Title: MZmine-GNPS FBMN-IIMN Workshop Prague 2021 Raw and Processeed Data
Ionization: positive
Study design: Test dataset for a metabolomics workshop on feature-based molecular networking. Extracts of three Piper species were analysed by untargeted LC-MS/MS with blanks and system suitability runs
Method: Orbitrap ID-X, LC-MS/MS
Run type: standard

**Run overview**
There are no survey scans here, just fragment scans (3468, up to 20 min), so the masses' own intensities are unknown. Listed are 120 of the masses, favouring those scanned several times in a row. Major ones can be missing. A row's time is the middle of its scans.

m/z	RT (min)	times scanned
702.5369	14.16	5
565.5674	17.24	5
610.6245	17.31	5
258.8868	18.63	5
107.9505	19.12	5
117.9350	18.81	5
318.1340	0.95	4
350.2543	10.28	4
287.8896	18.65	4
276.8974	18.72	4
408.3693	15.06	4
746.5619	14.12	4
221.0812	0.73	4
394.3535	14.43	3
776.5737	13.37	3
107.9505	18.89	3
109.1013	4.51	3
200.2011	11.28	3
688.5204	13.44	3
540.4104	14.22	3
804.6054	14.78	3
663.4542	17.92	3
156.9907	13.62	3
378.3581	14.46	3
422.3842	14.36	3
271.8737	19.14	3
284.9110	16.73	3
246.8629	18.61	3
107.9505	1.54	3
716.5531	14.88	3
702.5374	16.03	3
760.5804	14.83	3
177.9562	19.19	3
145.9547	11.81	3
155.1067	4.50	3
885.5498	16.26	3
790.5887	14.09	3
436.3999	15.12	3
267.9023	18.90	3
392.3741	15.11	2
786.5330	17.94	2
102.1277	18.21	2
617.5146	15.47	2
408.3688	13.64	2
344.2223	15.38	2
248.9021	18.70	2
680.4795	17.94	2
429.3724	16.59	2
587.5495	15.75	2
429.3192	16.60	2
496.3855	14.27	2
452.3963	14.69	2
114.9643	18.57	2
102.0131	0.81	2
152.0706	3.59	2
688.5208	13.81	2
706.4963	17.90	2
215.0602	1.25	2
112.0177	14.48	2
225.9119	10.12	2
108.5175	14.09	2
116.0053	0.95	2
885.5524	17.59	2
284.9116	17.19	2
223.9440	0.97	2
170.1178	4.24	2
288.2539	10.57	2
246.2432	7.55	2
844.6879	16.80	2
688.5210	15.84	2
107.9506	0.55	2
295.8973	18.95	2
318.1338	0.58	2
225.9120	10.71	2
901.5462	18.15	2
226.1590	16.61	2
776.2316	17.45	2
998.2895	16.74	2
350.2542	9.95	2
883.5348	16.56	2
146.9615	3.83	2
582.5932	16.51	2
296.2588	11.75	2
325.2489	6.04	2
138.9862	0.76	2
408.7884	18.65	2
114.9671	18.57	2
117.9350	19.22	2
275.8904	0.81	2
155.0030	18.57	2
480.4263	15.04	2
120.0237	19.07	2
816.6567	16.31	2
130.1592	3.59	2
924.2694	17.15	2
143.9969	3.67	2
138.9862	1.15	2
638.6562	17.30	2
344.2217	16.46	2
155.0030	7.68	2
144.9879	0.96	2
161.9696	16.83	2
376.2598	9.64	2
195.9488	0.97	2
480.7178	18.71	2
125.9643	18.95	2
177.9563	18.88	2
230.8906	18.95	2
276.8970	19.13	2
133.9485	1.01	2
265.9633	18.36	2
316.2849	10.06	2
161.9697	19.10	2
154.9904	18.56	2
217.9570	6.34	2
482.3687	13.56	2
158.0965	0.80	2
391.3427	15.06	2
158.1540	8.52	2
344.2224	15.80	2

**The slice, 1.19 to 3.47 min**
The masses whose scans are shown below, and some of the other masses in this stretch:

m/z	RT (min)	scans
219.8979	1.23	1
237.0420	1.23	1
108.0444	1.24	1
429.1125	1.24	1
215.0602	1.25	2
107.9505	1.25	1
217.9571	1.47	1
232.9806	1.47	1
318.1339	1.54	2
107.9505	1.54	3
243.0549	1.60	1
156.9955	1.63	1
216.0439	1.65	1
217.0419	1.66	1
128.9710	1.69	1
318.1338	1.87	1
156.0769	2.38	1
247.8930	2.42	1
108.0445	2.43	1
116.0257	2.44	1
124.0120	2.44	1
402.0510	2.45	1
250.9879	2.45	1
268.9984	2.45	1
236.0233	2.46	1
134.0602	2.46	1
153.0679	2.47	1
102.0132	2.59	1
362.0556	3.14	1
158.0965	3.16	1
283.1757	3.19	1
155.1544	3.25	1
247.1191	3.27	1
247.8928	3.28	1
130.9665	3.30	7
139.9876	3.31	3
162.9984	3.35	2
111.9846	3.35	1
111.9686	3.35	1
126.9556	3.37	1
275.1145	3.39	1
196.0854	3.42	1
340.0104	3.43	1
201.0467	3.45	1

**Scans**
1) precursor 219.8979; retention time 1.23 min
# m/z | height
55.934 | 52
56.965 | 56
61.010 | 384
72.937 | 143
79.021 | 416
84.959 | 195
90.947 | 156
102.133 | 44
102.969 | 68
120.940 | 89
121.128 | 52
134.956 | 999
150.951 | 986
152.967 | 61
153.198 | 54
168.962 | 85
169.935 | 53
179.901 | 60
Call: Likely inorganic or metal-containing ion.

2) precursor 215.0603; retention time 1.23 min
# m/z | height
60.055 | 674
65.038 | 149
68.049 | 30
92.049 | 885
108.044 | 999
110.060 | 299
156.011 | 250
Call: Neutral formula C7H10N4O2S ([M+H]+); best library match sulfaguanidine, SMILES NC(N)=NS(=O)(=O)c1ccc(N)cc1.
Annotated peaks: 156.011: C6H6NO2S+ (*S(=O)(=O)c1ccc(N)cc1) | 110.060: C6H8NO+ | 108.044: C6H6NO+ | 92.049: C6H6N+ (*c1ccc(N)cc1) | 68.049: C4H6N+ | 65.038: C5H5+

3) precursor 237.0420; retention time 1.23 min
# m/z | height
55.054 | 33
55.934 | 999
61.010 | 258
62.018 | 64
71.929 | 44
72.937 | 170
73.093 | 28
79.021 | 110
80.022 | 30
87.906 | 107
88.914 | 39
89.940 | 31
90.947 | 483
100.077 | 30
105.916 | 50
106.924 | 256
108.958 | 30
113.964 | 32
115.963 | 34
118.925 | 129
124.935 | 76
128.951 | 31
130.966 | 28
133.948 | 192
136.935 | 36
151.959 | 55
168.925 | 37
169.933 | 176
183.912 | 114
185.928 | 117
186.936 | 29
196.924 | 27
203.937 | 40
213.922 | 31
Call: Comes out with scan 2, and the two masses fit one molecule, C7H10N4O2S, as [M+H]+ there and [M+Na]+ here. The ion is then C7H10N4NaO2S+.

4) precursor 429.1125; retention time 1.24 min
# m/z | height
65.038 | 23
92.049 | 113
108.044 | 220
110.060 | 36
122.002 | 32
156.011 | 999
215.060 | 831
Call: Appears at about the same time as scan 2, and the two masses fit one molecule, C7H10N4O2S, as [M+H]+ there and [2M+H]+ here. So this ion is probably C14H21N8O4S2+.
Annotated peaks: 215.060: C7H11N4O2S+ | 156.011: C6H6NO2S+ | 108.044: C6H6NO+ | 92.049: C6H6N+

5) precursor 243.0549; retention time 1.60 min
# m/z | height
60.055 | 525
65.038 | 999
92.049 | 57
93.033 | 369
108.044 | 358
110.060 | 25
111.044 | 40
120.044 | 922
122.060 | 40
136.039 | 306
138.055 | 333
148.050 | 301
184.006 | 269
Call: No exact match. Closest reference: sulfaguanidine, NC(N)=NS(=O)(=O)c1ccc(N)cc1 ([M+H]+ 215.0597), shifted by +27.9949 (+CO). That gives C8H10N4O3S ([M+H]+). The link is tentative.
Annotated peaks: 184.006: C7H6NO3S+ | 148.050: C7H6N3O+ | 138.055: C7H8NO2+ | 136.039: C7H6NO2+ | 120.044: C7H6NO+ | 111.044: C6H7O2+ | 110.060: C6H8NO+ | 108.044: C6H6NO+ | 93.033: C6H5O+ | 92.049: C6H6N+ | 65.038: C5H5+

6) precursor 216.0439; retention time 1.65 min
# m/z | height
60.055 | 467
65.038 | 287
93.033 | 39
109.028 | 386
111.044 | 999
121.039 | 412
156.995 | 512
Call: C7H10N3O3S+; most likely C7H9N3O3S as [M+H]+. No structure assigned.
Candidates for C7H9N3O3S [M+H]+, with the chance of each: Sulfacarbamide, NC(=O)NS(=O)(=O)c1ccc(N)cc1 (21%) | other (79%)
Annotated peaks: 156.995: C6H5O3S+ | 121.039: C6H5N2O+ | 111.044: C6H7O2+ | 109.028: C6H5O2+ | 65.038: C5H5+

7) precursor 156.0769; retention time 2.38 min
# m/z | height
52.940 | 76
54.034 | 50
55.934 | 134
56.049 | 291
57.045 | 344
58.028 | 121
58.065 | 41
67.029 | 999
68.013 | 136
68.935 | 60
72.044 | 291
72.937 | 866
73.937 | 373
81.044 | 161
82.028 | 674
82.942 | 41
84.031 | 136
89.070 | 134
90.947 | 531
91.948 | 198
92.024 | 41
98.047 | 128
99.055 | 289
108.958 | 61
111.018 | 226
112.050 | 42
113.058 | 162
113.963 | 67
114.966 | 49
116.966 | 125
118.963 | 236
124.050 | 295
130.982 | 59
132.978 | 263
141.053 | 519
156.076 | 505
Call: C6H10N3O2+; most likely C6H9N3O2 as [M+H]+. No structure assigned.
Candidates for C6H9N3O2 [M+H]+, with the chance of each: 4-Amino-2,6-dimethoxypyrimidine, COc1cc(N)nc(OC)n1 (26%) | 4-amino-6-methoxy-1-methylpyrimidin-2-one, COc1cc(N)nc(=O)n1C (7%) | 6-amino-2-methoxy-3-methylpyrimidin-4-one, COc1nc(N)cc(=O)n1C (5%) | other (62%)
Annotated peaks: 156.076: C6H10N3O2+ (precursor) | 141.053: C5H7N3O2+• | 124.050: C5H6N3O+ | 112.050: C4H6N3O+ | 111.018: C4H3N2O2+ | 99.055: C4H7N2O+ | 92.024: C4H2N3+ | 89.070: C3H9N2O+ | 82.028: C4H4NO+ | 81.044: C4H5N2+ | 72.044: C3H6NO+ | 68.013: C3H2NO+ | 67.029: C3H3N2+ | 58.065: C3H8N+ | 58.028: C2H4NO+ | 57.045: C2H5N2+ | 56.049: C3H6N+ | 54.034: C3H4N+

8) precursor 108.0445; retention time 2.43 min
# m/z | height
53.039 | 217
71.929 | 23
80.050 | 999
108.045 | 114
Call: The ion is C6H6NO+.
Annotated peaks: 108.045: C6H6NO+ (precursor) | 80.050: C5H6N+ | 53.039: C4H5+

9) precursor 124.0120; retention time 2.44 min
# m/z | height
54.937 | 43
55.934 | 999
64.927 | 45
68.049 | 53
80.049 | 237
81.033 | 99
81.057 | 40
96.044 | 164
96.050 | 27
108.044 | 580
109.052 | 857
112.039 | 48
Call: No formula scored well. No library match.

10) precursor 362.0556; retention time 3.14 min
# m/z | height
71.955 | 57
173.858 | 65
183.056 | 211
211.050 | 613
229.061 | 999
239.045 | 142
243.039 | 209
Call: No formula scored well. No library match.

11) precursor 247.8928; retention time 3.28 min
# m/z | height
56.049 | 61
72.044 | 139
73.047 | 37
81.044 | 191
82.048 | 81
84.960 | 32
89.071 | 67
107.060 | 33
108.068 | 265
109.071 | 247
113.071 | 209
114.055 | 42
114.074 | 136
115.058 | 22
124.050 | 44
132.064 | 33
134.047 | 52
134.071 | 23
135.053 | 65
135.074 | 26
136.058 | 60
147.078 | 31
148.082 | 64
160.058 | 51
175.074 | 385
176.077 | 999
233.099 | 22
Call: No formula scored well. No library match.

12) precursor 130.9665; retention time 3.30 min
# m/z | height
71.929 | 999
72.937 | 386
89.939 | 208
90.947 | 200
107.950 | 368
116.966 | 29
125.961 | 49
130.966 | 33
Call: Likely inorganic or metal-containing ion.

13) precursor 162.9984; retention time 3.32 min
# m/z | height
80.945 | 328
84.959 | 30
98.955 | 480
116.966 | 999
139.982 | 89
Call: Likely inorganic or metal-containing ion.

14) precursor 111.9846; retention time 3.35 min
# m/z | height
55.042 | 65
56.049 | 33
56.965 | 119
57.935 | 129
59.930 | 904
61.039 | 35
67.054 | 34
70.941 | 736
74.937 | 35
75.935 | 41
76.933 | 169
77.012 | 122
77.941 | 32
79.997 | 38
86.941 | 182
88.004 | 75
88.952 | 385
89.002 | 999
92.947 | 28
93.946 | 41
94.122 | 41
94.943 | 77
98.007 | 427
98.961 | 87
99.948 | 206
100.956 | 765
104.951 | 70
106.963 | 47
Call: Likely inorganic or metal-containing ion.

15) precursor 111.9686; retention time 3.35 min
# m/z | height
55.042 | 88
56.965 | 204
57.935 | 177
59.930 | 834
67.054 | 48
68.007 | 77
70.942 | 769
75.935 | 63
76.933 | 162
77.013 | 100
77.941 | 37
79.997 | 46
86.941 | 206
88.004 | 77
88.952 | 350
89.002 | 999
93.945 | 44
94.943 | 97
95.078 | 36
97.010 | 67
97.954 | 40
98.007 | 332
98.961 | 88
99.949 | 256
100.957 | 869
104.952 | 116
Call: Likely inorganic or metal-containing ion.

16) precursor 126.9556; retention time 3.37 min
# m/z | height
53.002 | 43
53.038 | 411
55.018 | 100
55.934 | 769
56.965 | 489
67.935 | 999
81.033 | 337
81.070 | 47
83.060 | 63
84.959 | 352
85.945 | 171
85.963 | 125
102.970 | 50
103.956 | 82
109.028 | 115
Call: Likely inorganic or metal-containing ion.

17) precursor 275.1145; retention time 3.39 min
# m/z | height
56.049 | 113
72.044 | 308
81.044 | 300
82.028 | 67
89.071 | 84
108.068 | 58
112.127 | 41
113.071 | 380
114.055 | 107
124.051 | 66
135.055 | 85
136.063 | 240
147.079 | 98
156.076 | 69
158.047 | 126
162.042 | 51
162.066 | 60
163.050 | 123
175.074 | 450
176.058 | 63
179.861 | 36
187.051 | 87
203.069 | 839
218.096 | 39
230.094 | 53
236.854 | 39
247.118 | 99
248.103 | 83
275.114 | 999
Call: Tentative composition C13H15N4O3+.
Annotated peaks: 275.114: C13H15N4O3+ (precursor) | 248.103: C12H14N3O3+ | 247.118: C12H15N4O2+ | 163.050: C8H7N2O2+ | 162.066: C8H8N3O+ | 158.047: C9H6N2O+• | 156.076: C6H10N3O2+ | 147.079: C8H9N3+• | 136.063: C7H8N2O+• | 135.055: C7H7N2O+ | 124.051: C5H6N3O+ | 114.055: C5H8NO2+ | 113.071: C5H9N2O+ | 89.071: C3H9N2O+ | 82.028: C4H4NO+ | 81.044: C4H5N2+ | 72.044: C3H6NO+ | 56.049: C3H6N+

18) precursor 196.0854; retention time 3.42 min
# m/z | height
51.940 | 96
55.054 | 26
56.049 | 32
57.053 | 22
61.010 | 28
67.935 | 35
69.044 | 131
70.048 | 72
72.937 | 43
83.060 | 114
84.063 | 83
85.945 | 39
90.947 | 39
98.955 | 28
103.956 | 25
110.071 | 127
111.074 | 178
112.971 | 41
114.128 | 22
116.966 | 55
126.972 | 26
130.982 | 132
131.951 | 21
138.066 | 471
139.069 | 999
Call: No formula scored well. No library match.

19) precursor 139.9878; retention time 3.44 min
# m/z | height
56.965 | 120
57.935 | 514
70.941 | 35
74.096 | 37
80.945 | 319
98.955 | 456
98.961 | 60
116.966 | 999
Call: Likely inorganic or metal-containing ion.

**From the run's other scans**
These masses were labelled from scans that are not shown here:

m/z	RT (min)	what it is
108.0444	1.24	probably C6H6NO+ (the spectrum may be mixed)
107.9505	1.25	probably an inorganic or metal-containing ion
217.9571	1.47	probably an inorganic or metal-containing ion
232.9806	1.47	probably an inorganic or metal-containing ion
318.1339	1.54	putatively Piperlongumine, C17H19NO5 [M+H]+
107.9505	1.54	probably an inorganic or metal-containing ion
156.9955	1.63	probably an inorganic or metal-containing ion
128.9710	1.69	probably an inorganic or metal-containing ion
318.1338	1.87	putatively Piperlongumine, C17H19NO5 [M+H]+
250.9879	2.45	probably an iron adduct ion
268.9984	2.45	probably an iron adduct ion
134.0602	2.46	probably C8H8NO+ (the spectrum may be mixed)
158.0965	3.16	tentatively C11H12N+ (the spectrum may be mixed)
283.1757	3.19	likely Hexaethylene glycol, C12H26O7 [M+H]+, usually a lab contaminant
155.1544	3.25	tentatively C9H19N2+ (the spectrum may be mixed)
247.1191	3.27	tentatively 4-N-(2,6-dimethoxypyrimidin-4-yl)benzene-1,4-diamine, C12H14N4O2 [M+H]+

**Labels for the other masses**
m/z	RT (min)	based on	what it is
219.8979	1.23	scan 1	probably an inorganic or metal-containing ion
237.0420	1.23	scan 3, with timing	probably [M+Na]+ of the molecule that gives 215.0602 (putatively sulfaguanidine)
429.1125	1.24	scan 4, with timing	probably [2M+H]+ of the molecule that gives 215.0602 (putatively sulfaguanidine)
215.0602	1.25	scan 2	putatively sulfaguanidine, C7H10N4O2S [M+H]+
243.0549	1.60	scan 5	probably C8H10N4O3S [M+H]+
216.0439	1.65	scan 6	probably C7H9N3O3S [M+H]+
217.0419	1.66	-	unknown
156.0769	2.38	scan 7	probably C6H9N3O2 [M+H]+
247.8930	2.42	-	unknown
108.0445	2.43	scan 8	C6H6NO+
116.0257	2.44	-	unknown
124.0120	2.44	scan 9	unknown
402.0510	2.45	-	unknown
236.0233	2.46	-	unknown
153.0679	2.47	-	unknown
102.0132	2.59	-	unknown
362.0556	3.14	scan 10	unknown
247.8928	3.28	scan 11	unknown
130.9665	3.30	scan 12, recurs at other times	probably an inorganic or metal-containing ion (perhaps background, or a peak's tail)
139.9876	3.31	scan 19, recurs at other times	probably an inorganic or metal-containing ion (perhaps background, or a peak's tail)
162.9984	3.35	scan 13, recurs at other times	probably an inorganic or metal-containing ion (perhaps background, or a peak's tail)
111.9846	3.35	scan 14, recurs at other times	probably an inorganic or metal-containing ion (perhaps background, or a peak's tail)
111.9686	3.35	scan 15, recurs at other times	probably an inorganic or metal-containing ion (perhaps background, or a peak's tail)
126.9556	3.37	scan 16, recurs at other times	probably an inorganic or metal-containing ion (perhaps background, or a peak's tail)
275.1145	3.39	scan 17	tentatively C13H15N4O3+
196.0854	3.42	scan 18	unknown
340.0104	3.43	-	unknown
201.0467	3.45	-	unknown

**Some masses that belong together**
- At 1.25 min, 3 masses probably come from one molecule, putatively sulfaguanidine (C7H10N4O2S): 215.0602 [M+H]+, 237.0420 [M+Na]+ and 429.1125 [2M+H]+.